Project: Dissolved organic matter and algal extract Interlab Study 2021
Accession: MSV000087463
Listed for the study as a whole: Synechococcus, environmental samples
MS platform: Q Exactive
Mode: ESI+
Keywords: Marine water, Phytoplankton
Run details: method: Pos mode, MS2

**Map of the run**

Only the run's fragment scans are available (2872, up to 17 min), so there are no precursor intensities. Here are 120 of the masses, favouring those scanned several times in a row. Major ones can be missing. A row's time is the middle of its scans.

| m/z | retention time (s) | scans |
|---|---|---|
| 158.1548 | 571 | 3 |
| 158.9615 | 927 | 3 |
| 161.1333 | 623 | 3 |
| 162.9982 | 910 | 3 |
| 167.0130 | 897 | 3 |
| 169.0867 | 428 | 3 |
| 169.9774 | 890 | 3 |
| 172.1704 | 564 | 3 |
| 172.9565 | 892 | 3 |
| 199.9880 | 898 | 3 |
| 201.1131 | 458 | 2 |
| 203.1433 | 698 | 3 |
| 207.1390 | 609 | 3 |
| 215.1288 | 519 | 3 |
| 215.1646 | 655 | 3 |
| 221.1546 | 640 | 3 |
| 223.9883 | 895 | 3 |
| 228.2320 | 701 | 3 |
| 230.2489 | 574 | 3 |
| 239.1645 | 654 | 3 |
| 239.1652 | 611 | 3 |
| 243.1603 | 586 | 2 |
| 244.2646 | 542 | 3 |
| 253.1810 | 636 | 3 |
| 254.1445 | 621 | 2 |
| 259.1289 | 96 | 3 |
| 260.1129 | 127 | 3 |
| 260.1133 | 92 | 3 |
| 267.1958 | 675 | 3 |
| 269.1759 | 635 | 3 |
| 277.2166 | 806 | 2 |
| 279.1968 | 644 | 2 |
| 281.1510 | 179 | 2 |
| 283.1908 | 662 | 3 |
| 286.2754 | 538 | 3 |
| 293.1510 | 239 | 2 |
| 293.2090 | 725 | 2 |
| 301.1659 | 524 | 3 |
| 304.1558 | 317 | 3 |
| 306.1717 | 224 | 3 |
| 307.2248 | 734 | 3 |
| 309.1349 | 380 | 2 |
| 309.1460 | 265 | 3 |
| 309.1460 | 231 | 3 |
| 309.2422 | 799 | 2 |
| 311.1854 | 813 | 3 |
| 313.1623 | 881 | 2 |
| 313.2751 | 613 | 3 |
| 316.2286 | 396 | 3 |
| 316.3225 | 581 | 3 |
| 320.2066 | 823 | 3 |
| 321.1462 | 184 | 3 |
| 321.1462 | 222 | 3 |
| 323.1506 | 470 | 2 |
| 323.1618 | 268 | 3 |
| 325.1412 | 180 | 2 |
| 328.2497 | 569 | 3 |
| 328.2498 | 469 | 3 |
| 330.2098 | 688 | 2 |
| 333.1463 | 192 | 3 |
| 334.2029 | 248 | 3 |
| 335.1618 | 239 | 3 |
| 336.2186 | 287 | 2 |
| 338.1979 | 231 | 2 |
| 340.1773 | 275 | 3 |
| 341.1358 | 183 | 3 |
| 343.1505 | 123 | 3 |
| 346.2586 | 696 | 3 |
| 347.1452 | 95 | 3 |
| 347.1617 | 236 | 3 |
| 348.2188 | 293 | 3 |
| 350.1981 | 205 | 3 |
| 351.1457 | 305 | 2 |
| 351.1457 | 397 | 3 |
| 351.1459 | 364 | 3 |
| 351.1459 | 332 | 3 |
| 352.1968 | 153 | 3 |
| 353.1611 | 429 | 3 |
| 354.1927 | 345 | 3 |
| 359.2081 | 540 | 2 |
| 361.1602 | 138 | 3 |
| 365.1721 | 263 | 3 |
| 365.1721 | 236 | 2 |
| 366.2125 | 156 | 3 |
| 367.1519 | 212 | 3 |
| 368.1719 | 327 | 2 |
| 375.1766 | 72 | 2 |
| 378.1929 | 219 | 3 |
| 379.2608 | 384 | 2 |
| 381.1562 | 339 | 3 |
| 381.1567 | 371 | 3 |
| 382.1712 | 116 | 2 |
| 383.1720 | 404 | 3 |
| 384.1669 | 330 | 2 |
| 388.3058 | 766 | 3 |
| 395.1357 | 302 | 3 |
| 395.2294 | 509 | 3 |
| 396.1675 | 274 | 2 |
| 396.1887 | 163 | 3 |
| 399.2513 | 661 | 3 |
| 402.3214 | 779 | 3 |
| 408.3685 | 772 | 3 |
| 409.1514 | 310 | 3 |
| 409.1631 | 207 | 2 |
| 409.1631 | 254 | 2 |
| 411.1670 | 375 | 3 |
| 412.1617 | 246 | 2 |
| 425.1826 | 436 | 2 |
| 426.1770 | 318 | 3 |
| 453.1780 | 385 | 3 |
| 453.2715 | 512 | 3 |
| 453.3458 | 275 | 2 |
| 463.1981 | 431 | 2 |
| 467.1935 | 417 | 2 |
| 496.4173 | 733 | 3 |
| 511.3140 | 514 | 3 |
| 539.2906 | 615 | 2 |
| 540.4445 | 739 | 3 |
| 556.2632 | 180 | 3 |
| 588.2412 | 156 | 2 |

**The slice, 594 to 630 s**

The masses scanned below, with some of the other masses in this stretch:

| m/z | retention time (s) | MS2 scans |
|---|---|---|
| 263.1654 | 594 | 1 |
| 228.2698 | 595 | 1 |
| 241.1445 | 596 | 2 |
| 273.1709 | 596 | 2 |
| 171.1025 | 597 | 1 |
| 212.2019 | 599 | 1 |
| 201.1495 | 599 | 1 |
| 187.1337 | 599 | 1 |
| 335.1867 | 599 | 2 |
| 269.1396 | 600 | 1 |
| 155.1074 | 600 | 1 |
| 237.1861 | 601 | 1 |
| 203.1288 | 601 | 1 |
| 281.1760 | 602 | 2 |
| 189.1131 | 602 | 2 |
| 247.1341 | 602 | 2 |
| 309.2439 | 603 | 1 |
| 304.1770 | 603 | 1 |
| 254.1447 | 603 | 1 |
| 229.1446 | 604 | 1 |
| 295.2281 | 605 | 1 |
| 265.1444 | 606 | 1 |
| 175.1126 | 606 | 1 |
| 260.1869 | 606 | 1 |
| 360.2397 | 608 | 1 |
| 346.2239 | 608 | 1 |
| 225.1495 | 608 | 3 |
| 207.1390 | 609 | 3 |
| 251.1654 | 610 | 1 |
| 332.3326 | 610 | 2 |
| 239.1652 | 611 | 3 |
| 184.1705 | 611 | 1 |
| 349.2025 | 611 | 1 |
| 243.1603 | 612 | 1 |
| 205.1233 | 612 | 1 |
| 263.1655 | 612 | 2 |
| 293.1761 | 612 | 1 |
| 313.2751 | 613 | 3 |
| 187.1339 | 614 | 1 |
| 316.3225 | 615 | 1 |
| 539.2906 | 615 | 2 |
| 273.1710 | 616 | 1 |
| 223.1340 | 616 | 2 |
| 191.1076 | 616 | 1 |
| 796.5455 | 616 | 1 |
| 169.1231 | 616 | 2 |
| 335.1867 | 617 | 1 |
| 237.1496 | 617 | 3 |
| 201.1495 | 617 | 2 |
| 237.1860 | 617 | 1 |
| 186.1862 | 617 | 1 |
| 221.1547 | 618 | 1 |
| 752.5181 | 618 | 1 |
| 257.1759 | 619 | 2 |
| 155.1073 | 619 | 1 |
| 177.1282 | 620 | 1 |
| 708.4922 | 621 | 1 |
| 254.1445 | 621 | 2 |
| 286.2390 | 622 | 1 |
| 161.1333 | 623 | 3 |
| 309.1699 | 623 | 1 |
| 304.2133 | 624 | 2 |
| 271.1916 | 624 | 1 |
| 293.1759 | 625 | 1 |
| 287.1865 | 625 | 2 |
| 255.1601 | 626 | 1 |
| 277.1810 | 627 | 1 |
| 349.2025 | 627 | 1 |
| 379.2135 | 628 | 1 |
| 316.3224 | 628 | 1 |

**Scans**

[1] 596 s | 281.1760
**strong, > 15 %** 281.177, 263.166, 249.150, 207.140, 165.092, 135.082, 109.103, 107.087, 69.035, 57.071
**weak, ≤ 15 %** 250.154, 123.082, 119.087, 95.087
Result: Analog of Methyl jasmonate (CCC=CCC1C(=O)CCC1CC(=O)OC); mass difference +56.0262, +C3H4O. Formula C16H24O4, [M+H]+. Treat the relationship as a lead only.
Fragment ions: m/z 57.071 C4H9+ | m/z 95.087 C7H11+ | m/z 107.087 C8H11+ | m/z 109.103 C8H13+ | m/z 119.087 C9H11+ | m/z 165.092 C10H13O2+ | m/z 207.140 C13H19O2+ loss of C3H6O2 | m/z 249.150 C15H21O3+ loss of CH4O | m/z 263.166 C16H23O3+ loss of H2O | m/z 281.177 precursor

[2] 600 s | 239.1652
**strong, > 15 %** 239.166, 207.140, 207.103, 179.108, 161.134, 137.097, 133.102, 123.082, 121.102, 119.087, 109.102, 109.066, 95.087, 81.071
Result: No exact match. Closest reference: Walleminone, C=C1CC(O)C(O)C(C)C(=O)CC2C1CC2(C)C ([M+H]+ 253.1798), shifted by -14.0157 (-CH2). So [M+H]+ of C14H22O3. The link is tentative.
Fragment ions: m/z 81.071 C6H9+ | m/z 95.087 C7H11+ | m/z 109.066 C7H9O+ | m/z 109.102 C8H13+ | m/z 119.087 C9H11+ | m/z 137.097 C9H13O+ | m/z 161.134 C12H17+ loss of C2H6O3 | m/z 179.108 C11H15O2+ loss of C3H8O | m/z 239.166 precursor

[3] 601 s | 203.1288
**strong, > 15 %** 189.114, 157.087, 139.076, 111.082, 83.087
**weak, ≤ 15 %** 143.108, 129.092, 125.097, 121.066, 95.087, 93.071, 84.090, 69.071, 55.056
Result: Ion C10H19O4+, likely [M+H]+ of C10H18O4; structure open. Class: Fatty Acyls.
Candidates for C10H18O4 [M+H]+, with the chance of each: 8-ethoxy-8-oxooctanoic acid, CCOC(=O)CCCCCCC(=O)O 0.18 | Dimethyl suberate, COC(=O)CCCCCCC(=O)OC 0.13 | Sebacic acid, O=C(O)CCCCCCCCC(=O)O 0.09 | COC(=O)CCCCCCCC(=O)O 0.08 | none of these 0.52
Fragment ions: m/z 55.056 C4H7+ | m/z 69.071 C5H9+ | m/z 83.087 C6H11+ | m/z 93.071 C7H9+ | m/z 111.082 C7H11O+ loss of C3H8O3 | m/z 129.092 C7H13O2+ loss of C3H6O2 | m/z 139.076 C8H11O2+ | m/z 143.108 C8H15O2+ loss of C2H4O2 | m/z 157.087 C8H13O3+ loss of C2H6O | m/z 189.114 C9H17O4+ loss of CH2

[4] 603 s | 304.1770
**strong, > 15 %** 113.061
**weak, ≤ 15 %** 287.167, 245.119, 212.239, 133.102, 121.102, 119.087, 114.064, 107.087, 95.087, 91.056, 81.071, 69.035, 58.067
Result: [M+NH4]+ of C14H22O6, probably C=C(C)C(=O)OCCOCCOCCOC(=O)C(=C)C. Class: Carboxylic acids and derivatives.
Candidates for C14H22O6 [M+NH4]+, with the chance of each: C=C(C)C(=O)OCCOCCOCCOC(=O)C(=C)C 0.74 | none of these 0.26
Fragment ions: m/z 69.035 C4H5O+ | m/z 91.056 C7H7+ | m/z 113.061 C6H9O2+

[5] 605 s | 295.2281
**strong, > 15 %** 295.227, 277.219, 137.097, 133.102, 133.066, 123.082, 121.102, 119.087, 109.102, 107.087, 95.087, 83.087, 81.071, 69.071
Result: Tentative: FA 18:3;O (C18H30O3, [M+H]+). Only the carbons, unsaturation and extra oxygens of the chain are known. Compound class: fatty acid.
Fragment ions: m/z 69.071 C5H9+ | m/z 81.071 C6H9+ | m/z 83.087 C6H11+ | m/z 95.087 C7H11+ | m/z 107.087 C8H11+ | m/z 109.102 C8H13+ | m/z 119.087 C9H11+ | m/z 137.097 C9H13O+ | m/z 277.219 C18H29O2+ loss of H2O | m/z 295.227 precursor

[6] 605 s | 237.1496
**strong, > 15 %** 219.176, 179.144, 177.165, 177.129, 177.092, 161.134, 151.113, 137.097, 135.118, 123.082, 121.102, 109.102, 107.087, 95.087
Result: The ion is C14H21O3+.
Fragment ions: m/z 95.087 C7H11+ | m/z 107.087 C8H11+ | m/z 109.102 C8H13+ | m/z 135.118 C10H15+ | m/z 137.097 C9H13O+ | m/z 151.113 C10H15O+ loss of C4H6O2 | m/z 161.134 C12H17+ loss of C2H4O3 | m/z 177.092 C11H13O2+ loss of C3H8O | m/z 177.129 C12H17O+ loss of C2H4O2 | m/z 179.144 C12H19O+ loss of C2H2O2

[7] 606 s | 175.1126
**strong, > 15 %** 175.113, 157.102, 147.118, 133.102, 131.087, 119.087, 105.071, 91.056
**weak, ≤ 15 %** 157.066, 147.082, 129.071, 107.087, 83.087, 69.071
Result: The ion is C12H15O+. May be an in-source fragment.
Fragment ions: m/z 69.071 C5H9+ | m/z 83.087 C6H11+ loss of C6H4O | m/z 91.056 C7H7+ loss of C5H8O | m/z 105.071 C8H9+ loss of C4H6O | m/z 107.087 C8H11+ loss of C4H4O | m/z 119.087 C9H11+ loss of C3H4O | m/z 129.071 C10H9+ loss of C2H6O | m/z 131.087 C10H11+ loss of C2H4O | m/z 147.082 C10H11O+ loss of C2H4 | m/z 147.118 C11H15+ loss of CO | m/z 157.102 C12H13+ loss of H2O | m/z 175.113 precursor

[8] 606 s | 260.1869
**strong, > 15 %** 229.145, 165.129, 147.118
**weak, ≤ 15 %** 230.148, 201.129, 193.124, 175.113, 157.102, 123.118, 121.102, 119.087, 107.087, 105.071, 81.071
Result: The ion is C13H26NO4+.
Fragment ions: m/z 81.071 C6H9+ | m/z 105.071 C8H9+ | m/z 107.087 C8H11+ | m/z 119.087 C9H11+ | m/z 123.118 C9H15+ | m/z 147.118 C11H15+ | m/z 157.102 C12H13+ | m/z 165.129 C11H17O+ | m/z 175.113 C12H15O+ | m/z 193.124 C12H17O2+ | m/z 229.145 C12H21O4+ loss of CH5N

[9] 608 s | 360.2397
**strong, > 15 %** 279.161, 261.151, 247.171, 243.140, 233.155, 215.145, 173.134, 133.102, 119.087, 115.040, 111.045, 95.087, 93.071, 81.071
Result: Ion C18H34NO6+, likely [M+NH4]+ of C18H30O6; structure open.
Fragment ions: m/z 81.071 C6H9+ | m/z 93.071 C7H9+ | m/z 95.087 C7H11+ | m/z 111.045 C6H7O2+ | m/z 115.040 C5H7O3+ | m/z 119.087 C9H11+ | m/z 173.134 C13H17+ | m/z 215.145 C15H19O+ | m/z 233.155 C15H21O2+ | m/z 243.140 C16H19O2+ | m/z 247.171 C16H23O2+ | m/z 261.151 C16H21O3+ | m/z 279.161 C16H23O4+

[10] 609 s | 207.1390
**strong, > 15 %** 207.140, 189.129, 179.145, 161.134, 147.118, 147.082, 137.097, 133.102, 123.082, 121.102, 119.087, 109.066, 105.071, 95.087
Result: The ion is C13H19O2+.
Fragment ions: m/z 95.087 C7H11+ | m/z 105.071 C8H9+ | m/z 109.066 C7H9O+ loss of C6H10O | m/z 119.087 C9H11+ loss of C4H8O2 | m/z 137.097 C9H13O+ loss of C4H6O | m/z 147.082 C10H11O+ loss of C3H8O | m/z 147.118 C11H15+ loss of C2H4O2 | m/z 161.134 C12H17+ loss of CH2O2 | m/z 179.145 C12H19O+ loss of CO | m/z 189.129 C13H17O+ loss of H2O | m/z 207.140 precursor

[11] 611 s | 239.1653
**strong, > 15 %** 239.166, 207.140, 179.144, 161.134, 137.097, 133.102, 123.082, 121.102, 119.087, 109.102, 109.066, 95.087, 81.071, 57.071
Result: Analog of Methyl jasmonate (CCC=CCC1C(=O)CCC1CC(=O)OC); mass difference +14.0157, +CH2. Ion C14H23O3+, neutral C14H22O3. The link is tentative.
Fragment ions: m/z 57.071 C4H9+ | m/z 81.071 C6H9+ | m/z 95.087 C7H11+ | m/z 109.066 C7H9O+ | m/z 109.102 C8H13+ | m/z 119.087 C9H11+ | m/z 137.097 C9H13O+ | m/z 161.134 C12H17+ loss of C2H6O3 | m/z 179.144 C12H19O+ loss of C2H4O2 | m/z 207.140 C13H19O2+ loss of CH4O | m/z 239.166 precursor

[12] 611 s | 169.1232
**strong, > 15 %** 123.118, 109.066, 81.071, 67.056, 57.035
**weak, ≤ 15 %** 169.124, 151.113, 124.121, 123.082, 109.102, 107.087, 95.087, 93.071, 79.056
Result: The ion is C10H17O2+.
Fragment ions: m/z 57.035 C3H5O+ | m/z 67.056 C5H7+ | m/z 79.056 C6H7+ loss of C4H10O2 | m/z 81.071 C6H9+ loss of C4H8O2 | m/z 93.071 C7H9+ loss of C3H8O2 | m/z 95.087 C7H11+ loss of C3H6O2 | m/z 107.087 C8H11+ loss of C2H6O2 | m/z 109.066 C7H9O+ loss of C3H8O | m/z 109.102 C8H13+ loss of C2H4O2 | m/z 123.118 C9H15+ loss of CH2O2 | m/z 151.113 C10H15O+ loss of H2O | m/z 169.124 precursor

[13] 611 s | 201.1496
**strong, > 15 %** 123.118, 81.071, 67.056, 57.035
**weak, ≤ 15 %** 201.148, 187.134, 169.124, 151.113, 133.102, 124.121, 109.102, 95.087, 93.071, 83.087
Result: Ion C11H21O3+, likely [M+H]+ of C11H20O3; structure open.
Fragment ions: m/z 57.035 C3H5O+ | m/z 67.056 C5H7+ | m/z 81.071 C6H9+ | m/z 83.087 C6H11+ | m/z 95.087 C7H11+ | m/z 109.102 C8H13+ loss of C3H8O3 | m/z 123.118 C9H15+ loss of C2H6O3 | m/z 151.113 C10H15O+ | m/z 169.124 C10H17O2+ loss of CH4O | m/z 187.134 C10H19O3+ loss of CH2 | m/z 201.148 precursor

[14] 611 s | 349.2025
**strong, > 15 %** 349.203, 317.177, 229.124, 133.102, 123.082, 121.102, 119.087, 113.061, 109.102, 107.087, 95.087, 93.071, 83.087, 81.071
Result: The ion is C20H29O5+.
Fragment ions: m/z 81.071 C6H9+ | m/z 83.087 C6H11+ | m/z 93.071 C7H9+ | m/z 95.087 C7H11+ | m/z 107.087 C8H11+ | m/z 109.102 C8H13+ | m/z 113.061 C6H9O2+ | m/z 119.087 C9H11+ | m/z 229.124 C15H17O2+ | m/z 317.177 C19H25O4+ loss of CH4O | m/z 349.203 precursor

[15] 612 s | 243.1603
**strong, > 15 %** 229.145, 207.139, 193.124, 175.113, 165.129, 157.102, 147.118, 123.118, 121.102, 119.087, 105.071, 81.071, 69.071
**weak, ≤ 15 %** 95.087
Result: Tentatively the lipid FA 12:2;O2 methyl ester (C13H22O4, [M+H]+).
Fragment ions: m/z 69.071 C5H9+ | m/z 81.071 C6H9+ | m/z 95.087 C7H11+ | m/z 105.071 C8H9+ | m/z 119.087 C9H11+ | m/z 123.118 C9H15+ | m/z 147.118 C11H15+ | m/z 157.102 C12H13+ | m/z 165.129 C11H17O+ loss of C2H6O3 | m/z 175.113 C12H15O+ | m/z 193.124 C12H17O2+ | m/z 207.139 C13H19O2+ loss of 2 H2O | m/z 229.145 C12H21O4+ loss of CH2

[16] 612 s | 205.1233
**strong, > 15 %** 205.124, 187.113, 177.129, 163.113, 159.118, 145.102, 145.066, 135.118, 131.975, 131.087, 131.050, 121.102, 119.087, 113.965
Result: The ion is C13H17O2+.
Fragment ions: m/z 119.087 C9H11+ loss of C4H6O2 | m/z 131.050 C9H7O+ loss of C4H10O | m/z 131.087 C10H11+ loss of C3H6O2 | m/z 135.118 C10H15+ loss of C3H2O2 | m/z 145.066 C10H9O+ loss of C3H8O | m/z 159.118 C12H15+ loss of CH2O2 | m/z 163.113 C11H15O+ loss of C2H2O | m/z 177.129 C12H17O+ loss of CO | m/z 187.113 C13H15O+ loss of H2O | m/z 205.124 precursor

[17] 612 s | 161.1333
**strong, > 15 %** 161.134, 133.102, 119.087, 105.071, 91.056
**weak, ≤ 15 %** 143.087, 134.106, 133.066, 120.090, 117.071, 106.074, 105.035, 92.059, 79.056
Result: The ion is C12H17+.
Candidates for C12H18O [M+H-H2O]+, with the chance of each: CC1(C)C2CC=C(C3(O)CC3)C1C2 0.06 | 2-ethenyl-6-ethylidenebicyclo[2.2.2]octan-2-ol, C=CC1(O)CC2CCC1C(=CC)C2 0.06 | none of these 0.88
Fragment ions: m/z 79.056 C6H7+ loss of C6H10 | m/z 91.056 C7H7+ loss of C5H10 | m/z 105.071 C8H9+ loss of C4H8 | m/z 117.071 C9H9+ loss of C3H8 | m/z 119.087 C9H11+ loss of C3H6 | m/z 161.134 precursor

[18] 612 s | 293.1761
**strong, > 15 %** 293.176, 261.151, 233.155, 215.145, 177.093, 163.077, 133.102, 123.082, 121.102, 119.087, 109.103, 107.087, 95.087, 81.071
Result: The ion is C17H25O4+.
Fragment ions: m/z 81.071 C6H9+ | m/z 95.087 C7H11+ | m/z 107.087 C8H11+ | m/z 109.103 C8H13+ | m/z 119.087 C9H11+ | m/z 163.077 C10H11O2+ | m/z 177.093 C11H13O2+ | m/z 215.145 C15H19O+ loss of C2H6O3 | m/z 233.155 C15H21O2+ loss of C2H4O2 | m/z 261.151 C16H21O3+ loss of CH4O | m/z 293.176 precursor

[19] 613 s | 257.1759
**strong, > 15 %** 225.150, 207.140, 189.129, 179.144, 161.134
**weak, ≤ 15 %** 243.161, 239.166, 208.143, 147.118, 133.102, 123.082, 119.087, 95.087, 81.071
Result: Ion C14H25O4+, likely [M+H]+ of C14H24O4; structure open.
Fragment ions: m/z 81.071 C6H9+ | m/z 95.087 C7H11+ | m/z 119.087 C9H11+ | m/z 147.118 C11H15+ | m/z 161.134 C12H17+ | m/z 179.144 C12H19O+ loss of C2H6O3 | m/z 189.129 C13H17O+ | m/z 207.140 C13H19O2+ | m/z 225.150 C13H21O3+ loss of CH4O | m/z 239.166 C14H23O3+ loss of H2O | m/z 243.161 C13H23O4+ loss of CH2

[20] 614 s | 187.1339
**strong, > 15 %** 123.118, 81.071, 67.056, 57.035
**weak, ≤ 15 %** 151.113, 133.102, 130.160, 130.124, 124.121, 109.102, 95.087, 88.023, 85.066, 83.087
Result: Ion C10H19O3+, likely [M+H]+ of C10H18O3; structure open.
Fragment ions: m/z 57.035 C3H5O+ | m/z 67.056 C5H7+ | m/z 81.071 C6H9+ | m/z 83.087 C6H11+ | m/z 85.066 C5H9O+ | m/z 95.087 C7H11+ loss of C3H8O3 | m/z 109.102 C8H13+ loss of C2H6O3 | m/z 123.118 C9H15+ loss of CH2O2 + H2O | m/z 151.113 C10H15O+ loss of 2 H2O

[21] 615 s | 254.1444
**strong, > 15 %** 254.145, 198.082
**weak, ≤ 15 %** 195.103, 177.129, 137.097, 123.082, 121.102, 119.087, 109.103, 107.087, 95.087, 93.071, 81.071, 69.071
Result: [M+H]+ of C11H19N5S: Irgarol, CSc1nc(NC2CC2)nc(NC(C)(C)C)n1.
Candidates for C11H19N5S [M+H]+, with the chance of each: Irgarol, CSc1nc(NC2CC2)nc(NC(C)(C)C)n1 1.00 | none of these 0.00
Fragment ions: m/z 69.071 C5H9+ | m/z 81.071 C6H9+ | m/z 93.071 C7H9+ | m/z 95.087 C7H11+ | m/z 107.087 C8H11+ | m/z 109.103 C8H13+ | m/z 198.082 C7H12N5S+ loss of C4H8 | m/z 254.145 precursor

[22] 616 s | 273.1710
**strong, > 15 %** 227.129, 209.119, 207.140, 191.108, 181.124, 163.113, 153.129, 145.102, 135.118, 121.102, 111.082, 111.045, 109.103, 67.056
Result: Ion C14H25O5+, likely [M+H]+ of C14H24O5; structure open.
Fragment ions: m/z 67.056 C5H7+ | m/z 109.103 C8H13+ | m/z 111.045 C6H7O2+ | m/z 111.082 C7H11O+ | m/z 135.118 C10H15+ | m/z 153.129 C10H17O+ | m/z 163.113 C11H15O+ | m/z 181.124 C11H17O2+ loss of C3H8O3 | m/z 191.108 C12H15O2+ | m/z 207.140 C13H19O2+ | m/z 209.119 C12H17O3+ | m/z 227.129 C12H19O4+ loss of C2H6O

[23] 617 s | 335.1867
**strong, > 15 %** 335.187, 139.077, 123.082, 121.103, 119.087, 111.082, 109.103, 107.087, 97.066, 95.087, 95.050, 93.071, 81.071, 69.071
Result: The ion is C19H27O5+.
Fragment ions: m/z 69.071 C5H9+ | m/z 81.071 C6H9+ | m/z 93.071 C7H9+ | m/z 95.050 C6H7O+ | m/z 95.087 C7H11+ | m/z 97.066 C6H9O+ | m/z 107.087 C8H11+ | m/z 109.103 C8H13+ | m/z 111.082 C7H11O+ | m/z 119.087 C9H11+ | m/z 139.077 C8H11O2+ | m/z 335.187 precursor

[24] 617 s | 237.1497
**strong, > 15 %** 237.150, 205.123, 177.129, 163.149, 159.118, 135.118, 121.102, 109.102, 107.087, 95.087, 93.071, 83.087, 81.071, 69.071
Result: The ion is C14H21O3+.
Fragment ions: m/z 69.071 C5H9+ | m/z 81.071 C6H9+ | m/z 83.087 C6H11+ | m/z 93.071 C7H9+ | m/z 95.087 C7H11+ | m/z 107.087 C8H11+ | m/z 109.102 C8H13+ | m/z 135.118 C10H15+ | m/z 159.118 C12H15+ loss of C2H6O3 | m/z 163.149 C12H19+ loss of C2H2O3 | m/z 177.129 C12H17O+ loss of C2H4O2 | m/z 205.123 C13H17O2+ loss of CH4O | m/z 237.150 precursor

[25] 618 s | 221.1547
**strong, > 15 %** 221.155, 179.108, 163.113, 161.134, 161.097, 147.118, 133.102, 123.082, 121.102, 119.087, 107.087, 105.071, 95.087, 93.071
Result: The ion is C14H21O2+.
Fragment ions: m/z 93.071 C7H9+ | m/z 95.087 C7H11+ | m/z 105.071 C8H9+ | m/z 107.087 C8H11+ | m/z 119.087 C9H11+ | m/z 147.118 C11H15+ loss of C3H6O2 | m/z 161.097 C11H13O+ loss of C3H8O | m/z 161.134 C12H17+ loss of C2H4O2 | m/z 163.113 C11H15O+ loss of C3H6O | m/z 179.108 C11H15O2+ loss of C3H6 | m/z 221.155 precursor

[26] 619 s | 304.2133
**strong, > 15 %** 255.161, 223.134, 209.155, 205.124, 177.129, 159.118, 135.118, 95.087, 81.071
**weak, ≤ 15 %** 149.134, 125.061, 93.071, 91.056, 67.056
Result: Ion C15H30NO5+, likely [M+NH4]+ of C15H26O5; structure open.
Fragment ions: m/z 67.056 C5H7+ | m/z 81.071 C6H9+ | m/z 91.056 C7H7+ | m/z 93.071 C7H9+ | m/z 95.087 C7H11+ | m/z 125.061 C7H9O2+ | m/z 135.118 C10H15+ | m/z 149.134 C11H17+ | m/z 159.118 C12H15+ | m/z 177.129 C12H17O+ | m/z 205.124 C13H17O2+ | m/z 209.155 C13H21O2+ | m/z 223.134 C13H19O3+ | m/z 255.161 C14H23O4+

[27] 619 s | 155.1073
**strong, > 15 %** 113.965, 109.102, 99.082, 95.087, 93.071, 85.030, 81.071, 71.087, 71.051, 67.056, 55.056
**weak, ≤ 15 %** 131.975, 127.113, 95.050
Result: The ion is C9H15O2+.
Candidates, with the chance of each: 5-pentyl-3H-furan-2-one, CCCCCC1=CCC(=O)O1 as [M+H]+ 0.10 | 4-oxononanoic acid, CCCCCC(=O)CCC(=O)O as [M+H-H2O]+ 0.06 | none of these 0.84
Fragment ions: m/z 55.056 C4H7+ | m/z 67.056 C5H7+ loss of C4H8O2 | m/z 71.051 C4H7O+ loss of C5H8O | m/z 71.087 C5H11+ loss of C4H4O2 | m/z 81.071 C6H9+ loss of C3H6O2 | m/z 85.030 C4H5O2+ loss of C5H10 | m/z 93.071 C7H9+ loss of C2H6O2 | m/z 95.050 C6H7O+ loss of C3H8O | m/z 95.087 C7H11+ loss of C2H4O2 | m/z 99.082 C6H11O+ loss of C3H4O | m/z 109.102 C8H13+ loss of CH2O2 | m/z 127.113 C8H15O+ loss of CO

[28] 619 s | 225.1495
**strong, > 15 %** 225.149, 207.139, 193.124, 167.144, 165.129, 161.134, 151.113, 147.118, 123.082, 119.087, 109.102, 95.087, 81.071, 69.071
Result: The ion is C13H21O3+.
Candidates for C13H20O3 [M+H]+, with the chance of each: Methyl jasmonate, CCC=CCC1C(=O)CCC1CC(=O)OC 0.19 | none of these 0.81
Fragment ions: m/z 69.071 C5H9+ | m/z 81.071 C6H9+ | m/z 95.087 C7H11+ | m/z 109.102 C8H13+ | m/z 119.087 C9H11+ | m/z 147.118 C11H15+ loss of C2H6O3 | m/z 151.113 C10H15O+ loss of C3H6O2 | m/z 161.134 C12H17+ loss of CH2O2 + H2O | m/z 165.129 C11H17O+ loss of C2H4O2 | m/z 167.144 C11H19O+ loss of C2H2O2 | m/z 193.124 C12H17O2+ loss of CH4O | m/z 207.139 C13H19O2+ loss of H2O | m/z 225.149 precursor

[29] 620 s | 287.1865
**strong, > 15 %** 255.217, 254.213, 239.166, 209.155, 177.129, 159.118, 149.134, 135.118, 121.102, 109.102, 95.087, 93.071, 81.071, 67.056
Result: Elutes with scan 26, and the two masses fit one molecule, C15H26O5, as [M+NH4]+ there and [M+H]+ here. The ion is then C15H27O5+.
Fragment ions: m/z 67.056 C5H7+ | m/z 81.071 C6H9+ | m/z 93.071 C7H9+ | m/z 95.087 C7H11+ | m/z 109.102 C8H13+ | m/z 135.118 C10H15+ | m/z 149.134 C11H17+ | m/z 159.118 C12H15+ | m/z 177.129 C12H17O+ | m/z 209.155 C13H21O2+ loss of C2H6O3 | m/z 239.166 C14H23O3+ loss of CH4O2

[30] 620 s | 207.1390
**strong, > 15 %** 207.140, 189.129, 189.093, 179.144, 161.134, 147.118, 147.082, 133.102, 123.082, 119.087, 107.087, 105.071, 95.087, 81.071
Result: Appears at about the same time as scan 15, and the two masses fit one molecule, C13H22O4, as [M+H]+ there and [M+H-2H2O]+ here. The ion is then C13H19O2+.
Fragment ions: m/z 81.071 C6H9+ | m/z 95.087 C7H11+ | m/z 105.071 C8H9+ | m/z 107.087 C8H11+ | m/z 119.087 C9H11+ loss of C4H8O2 | m/z 147.082 C10H11O+ loss of C3H8O | m/z 147.118 C11H15+ loss of C2H4O2 | m/z 161.134 C12H17+ loss of CH2O2 | m/z 179.144 C12H19O+ loss of CO | m/z 189.129 C13H17O+ loss of H2O | m/z 207.140 precursor

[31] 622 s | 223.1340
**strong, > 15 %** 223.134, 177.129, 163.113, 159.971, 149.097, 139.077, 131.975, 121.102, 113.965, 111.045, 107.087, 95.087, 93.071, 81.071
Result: The ion is C13H19O3+.
Fragment ions: m/z 81.071 C6H9+ | m/z 93.071 C7H9+ | m/z 95.087 C7H11+ | m/z 107.087 C8H11+ | m/z 111.045 C6H7O2+ | m/z 139.077 C8H11O2+ loss of C5H8O | m/z 149.097 C10H13O+ loss of C3H6O2 | m/z 163.113 C11H15O+ loss of C2H4O2 | m/z 177.129 C12H17O+ loss of CH2O2 | m/z 223.134 precursor

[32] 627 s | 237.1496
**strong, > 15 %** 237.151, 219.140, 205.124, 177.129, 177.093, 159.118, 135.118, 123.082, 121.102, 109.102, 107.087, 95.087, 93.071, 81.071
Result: The ion is C14H21O3+.
Fragment ions: m/z 81.071 C6H9+ | m/z 93.071 C7H9+ | m/z 95.087 C7H11+ | m/z 107.087 C8H11+ | m/z 109.102 C8H13+ | m/z 135.118 C10H15+ | m/z 159.118 C12H15+ loss of C2H6O3 | m/z 177.093 C11H13O2+ loss of C3H8O | m/z 177.129 C12H17O+ loss of C2H4O2 | m/z 205.124 C13H17O2+ loss of CH4O | m/z 219.140 C14H19O2+ loss of H2O | m/z 237.151 precursor

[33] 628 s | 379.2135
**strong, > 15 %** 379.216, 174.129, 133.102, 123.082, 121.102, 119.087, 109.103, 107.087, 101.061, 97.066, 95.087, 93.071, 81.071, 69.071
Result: Ion C21H31O6+, likely [M+H]+ of C21H30O6; structure open.
Fragment ions: m/z 69.071 C5H9+ | m/z 81.071 C6H9+ | m/z 93.071 C7H9+ | m/z 95.087 C7H11+ | m/z 97.066 C6H9O+ | m/z 101.061 C5H9O2+ | m/z 107.087 C8H11+ | m/z 109.103 C8H13+ | m/z 119.087 C9H11+ | m/z 379.216 precursor

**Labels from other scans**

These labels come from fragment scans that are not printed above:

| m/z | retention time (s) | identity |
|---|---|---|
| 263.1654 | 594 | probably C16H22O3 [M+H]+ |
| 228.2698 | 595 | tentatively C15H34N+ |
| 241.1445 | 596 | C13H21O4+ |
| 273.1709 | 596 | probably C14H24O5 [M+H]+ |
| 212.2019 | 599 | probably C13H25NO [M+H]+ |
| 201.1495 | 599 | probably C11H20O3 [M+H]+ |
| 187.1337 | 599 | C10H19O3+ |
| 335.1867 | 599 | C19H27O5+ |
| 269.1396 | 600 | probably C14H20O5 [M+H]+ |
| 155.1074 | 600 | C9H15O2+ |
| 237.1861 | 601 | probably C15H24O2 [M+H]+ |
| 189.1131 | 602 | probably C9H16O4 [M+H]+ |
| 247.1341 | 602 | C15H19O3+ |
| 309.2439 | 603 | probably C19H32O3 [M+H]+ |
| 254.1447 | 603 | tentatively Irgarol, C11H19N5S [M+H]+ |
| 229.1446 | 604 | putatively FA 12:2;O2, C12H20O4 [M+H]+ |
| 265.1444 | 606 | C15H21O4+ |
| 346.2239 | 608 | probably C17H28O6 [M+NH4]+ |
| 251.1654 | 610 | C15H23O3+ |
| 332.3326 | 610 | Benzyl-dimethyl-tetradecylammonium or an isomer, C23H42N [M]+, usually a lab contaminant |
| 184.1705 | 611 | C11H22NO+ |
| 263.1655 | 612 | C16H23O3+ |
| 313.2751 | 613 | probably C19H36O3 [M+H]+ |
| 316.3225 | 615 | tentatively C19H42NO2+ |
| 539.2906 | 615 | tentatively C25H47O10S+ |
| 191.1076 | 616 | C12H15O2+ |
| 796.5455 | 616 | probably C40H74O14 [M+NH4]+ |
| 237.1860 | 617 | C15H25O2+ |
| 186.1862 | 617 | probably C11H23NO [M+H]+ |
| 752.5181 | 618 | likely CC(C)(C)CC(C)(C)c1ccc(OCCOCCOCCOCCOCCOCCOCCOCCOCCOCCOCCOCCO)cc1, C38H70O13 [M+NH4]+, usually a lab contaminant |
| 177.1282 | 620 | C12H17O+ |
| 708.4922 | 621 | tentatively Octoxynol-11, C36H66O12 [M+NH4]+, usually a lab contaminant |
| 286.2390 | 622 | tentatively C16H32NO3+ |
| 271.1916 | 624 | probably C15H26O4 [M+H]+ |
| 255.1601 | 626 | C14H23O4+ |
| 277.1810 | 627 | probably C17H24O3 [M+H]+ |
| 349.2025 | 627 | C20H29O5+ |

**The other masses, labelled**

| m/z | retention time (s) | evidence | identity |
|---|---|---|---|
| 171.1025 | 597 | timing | probably [M+H-H2O]+ of the molecule that gives 189.1131 (C9H16O4) |
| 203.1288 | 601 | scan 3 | probably C10H18O4 [M+H]+ |
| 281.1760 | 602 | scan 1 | probably C16H24O4 [M+H]+ |
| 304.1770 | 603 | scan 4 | likely C=C(C)C(=O)OCCOCCOCCOC(=O)C(=C)C, C14H22O6 [M+NH4]+, usually a lab contaminant |
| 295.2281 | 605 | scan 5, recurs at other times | tentatively FA 18:3;O or an isomer, C18H30O3 [M+H]+ (perhaps background, or a peak's tail) |
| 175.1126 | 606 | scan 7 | C12H15O+ |
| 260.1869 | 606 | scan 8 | C13H26NO4+ |
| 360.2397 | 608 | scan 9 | probably C18H30O6 [M+NH4]+ |
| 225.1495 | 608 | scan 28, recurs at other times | C13H21O3+ (perhaps background, or a peak's tail) |
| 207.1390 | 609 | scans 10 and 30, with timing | probably [M+H-2H2O]+ of the molecule that gives 243.1603 (tentatively FA 12:2;O2 methyl ester) |
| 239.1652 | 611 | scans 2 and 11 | probably C14H22O3 [M+H]+ |
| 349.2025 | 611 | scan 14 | C20H29O5+ |
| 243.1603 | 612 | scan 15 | tentatively FA 12:2;O2 methyl ester, C13H22O4 [M+H]+ |
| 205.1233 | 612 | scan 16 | C13H17O2+ |
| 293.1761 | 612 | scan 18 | C17H25O4+ |
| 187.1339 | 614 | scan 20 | probably C10H18O3 [M+H]+ |
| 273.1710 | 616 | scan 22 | probably C14H24O5 [M+H]+ |
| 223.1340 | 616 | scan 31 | C13H19O3+ |
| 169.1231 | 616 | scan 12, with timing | probably [M+H-H2O]+ of the molecule that gives 187.1339 (C10H18O3) |
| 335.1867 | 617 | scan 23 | C19H27O5+ |
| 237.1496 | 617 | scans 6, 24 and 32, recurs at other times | C14H21O3+ (perhaps background, or a peak's tail) |
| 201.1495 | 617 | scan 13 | probably C11H20O3 [M+H]+ |
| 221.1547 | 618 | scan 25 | C14H21O2+ |
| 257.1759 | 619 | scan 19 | probably C14H24O4 [M+H]+ |
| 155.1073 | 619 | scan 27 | C9H15O2+ |
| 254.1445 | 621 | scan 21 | Irgarol, C11H19N5S [M+H]+ |
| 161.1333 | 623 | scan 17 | C12H17+ |
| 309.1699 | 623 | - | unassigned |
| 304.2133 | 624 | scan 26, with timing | probably [M+NH4]+ of the molecule that gives 287.1865 (C15H26O5) |
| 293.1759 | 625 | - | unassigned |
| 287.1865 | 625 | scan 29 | probably C15H26O5 [M+H]+ |
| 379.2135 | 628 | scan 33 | probably C21H30O6 [M+H]+ |
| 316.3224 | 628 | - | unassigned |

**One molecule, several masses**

- At 602 s, 2 masses probably come from one molecule, C9H16O4: 189.1131 [M+H]+ and 171.1025 [M+H-H2O]+.
- At 612 s, 2 masses probably come from one molecule, tentatively FA 12:2;O2 methyl ester (C13H22O4): 243.1603 [M+H]+ and 207.1390 [M+H-2H2O]+.
- At 614 s, 2 masses probably come from one molecule, C10H18O3: 187.1339 [M+H]+ and 169.1231 [M+H-H2O]+.
- At 625 s, 2 masses probably come from one molecule, C15H26O5: 287.1865 [M+H]+ and 304.2133 [M+NH4]+.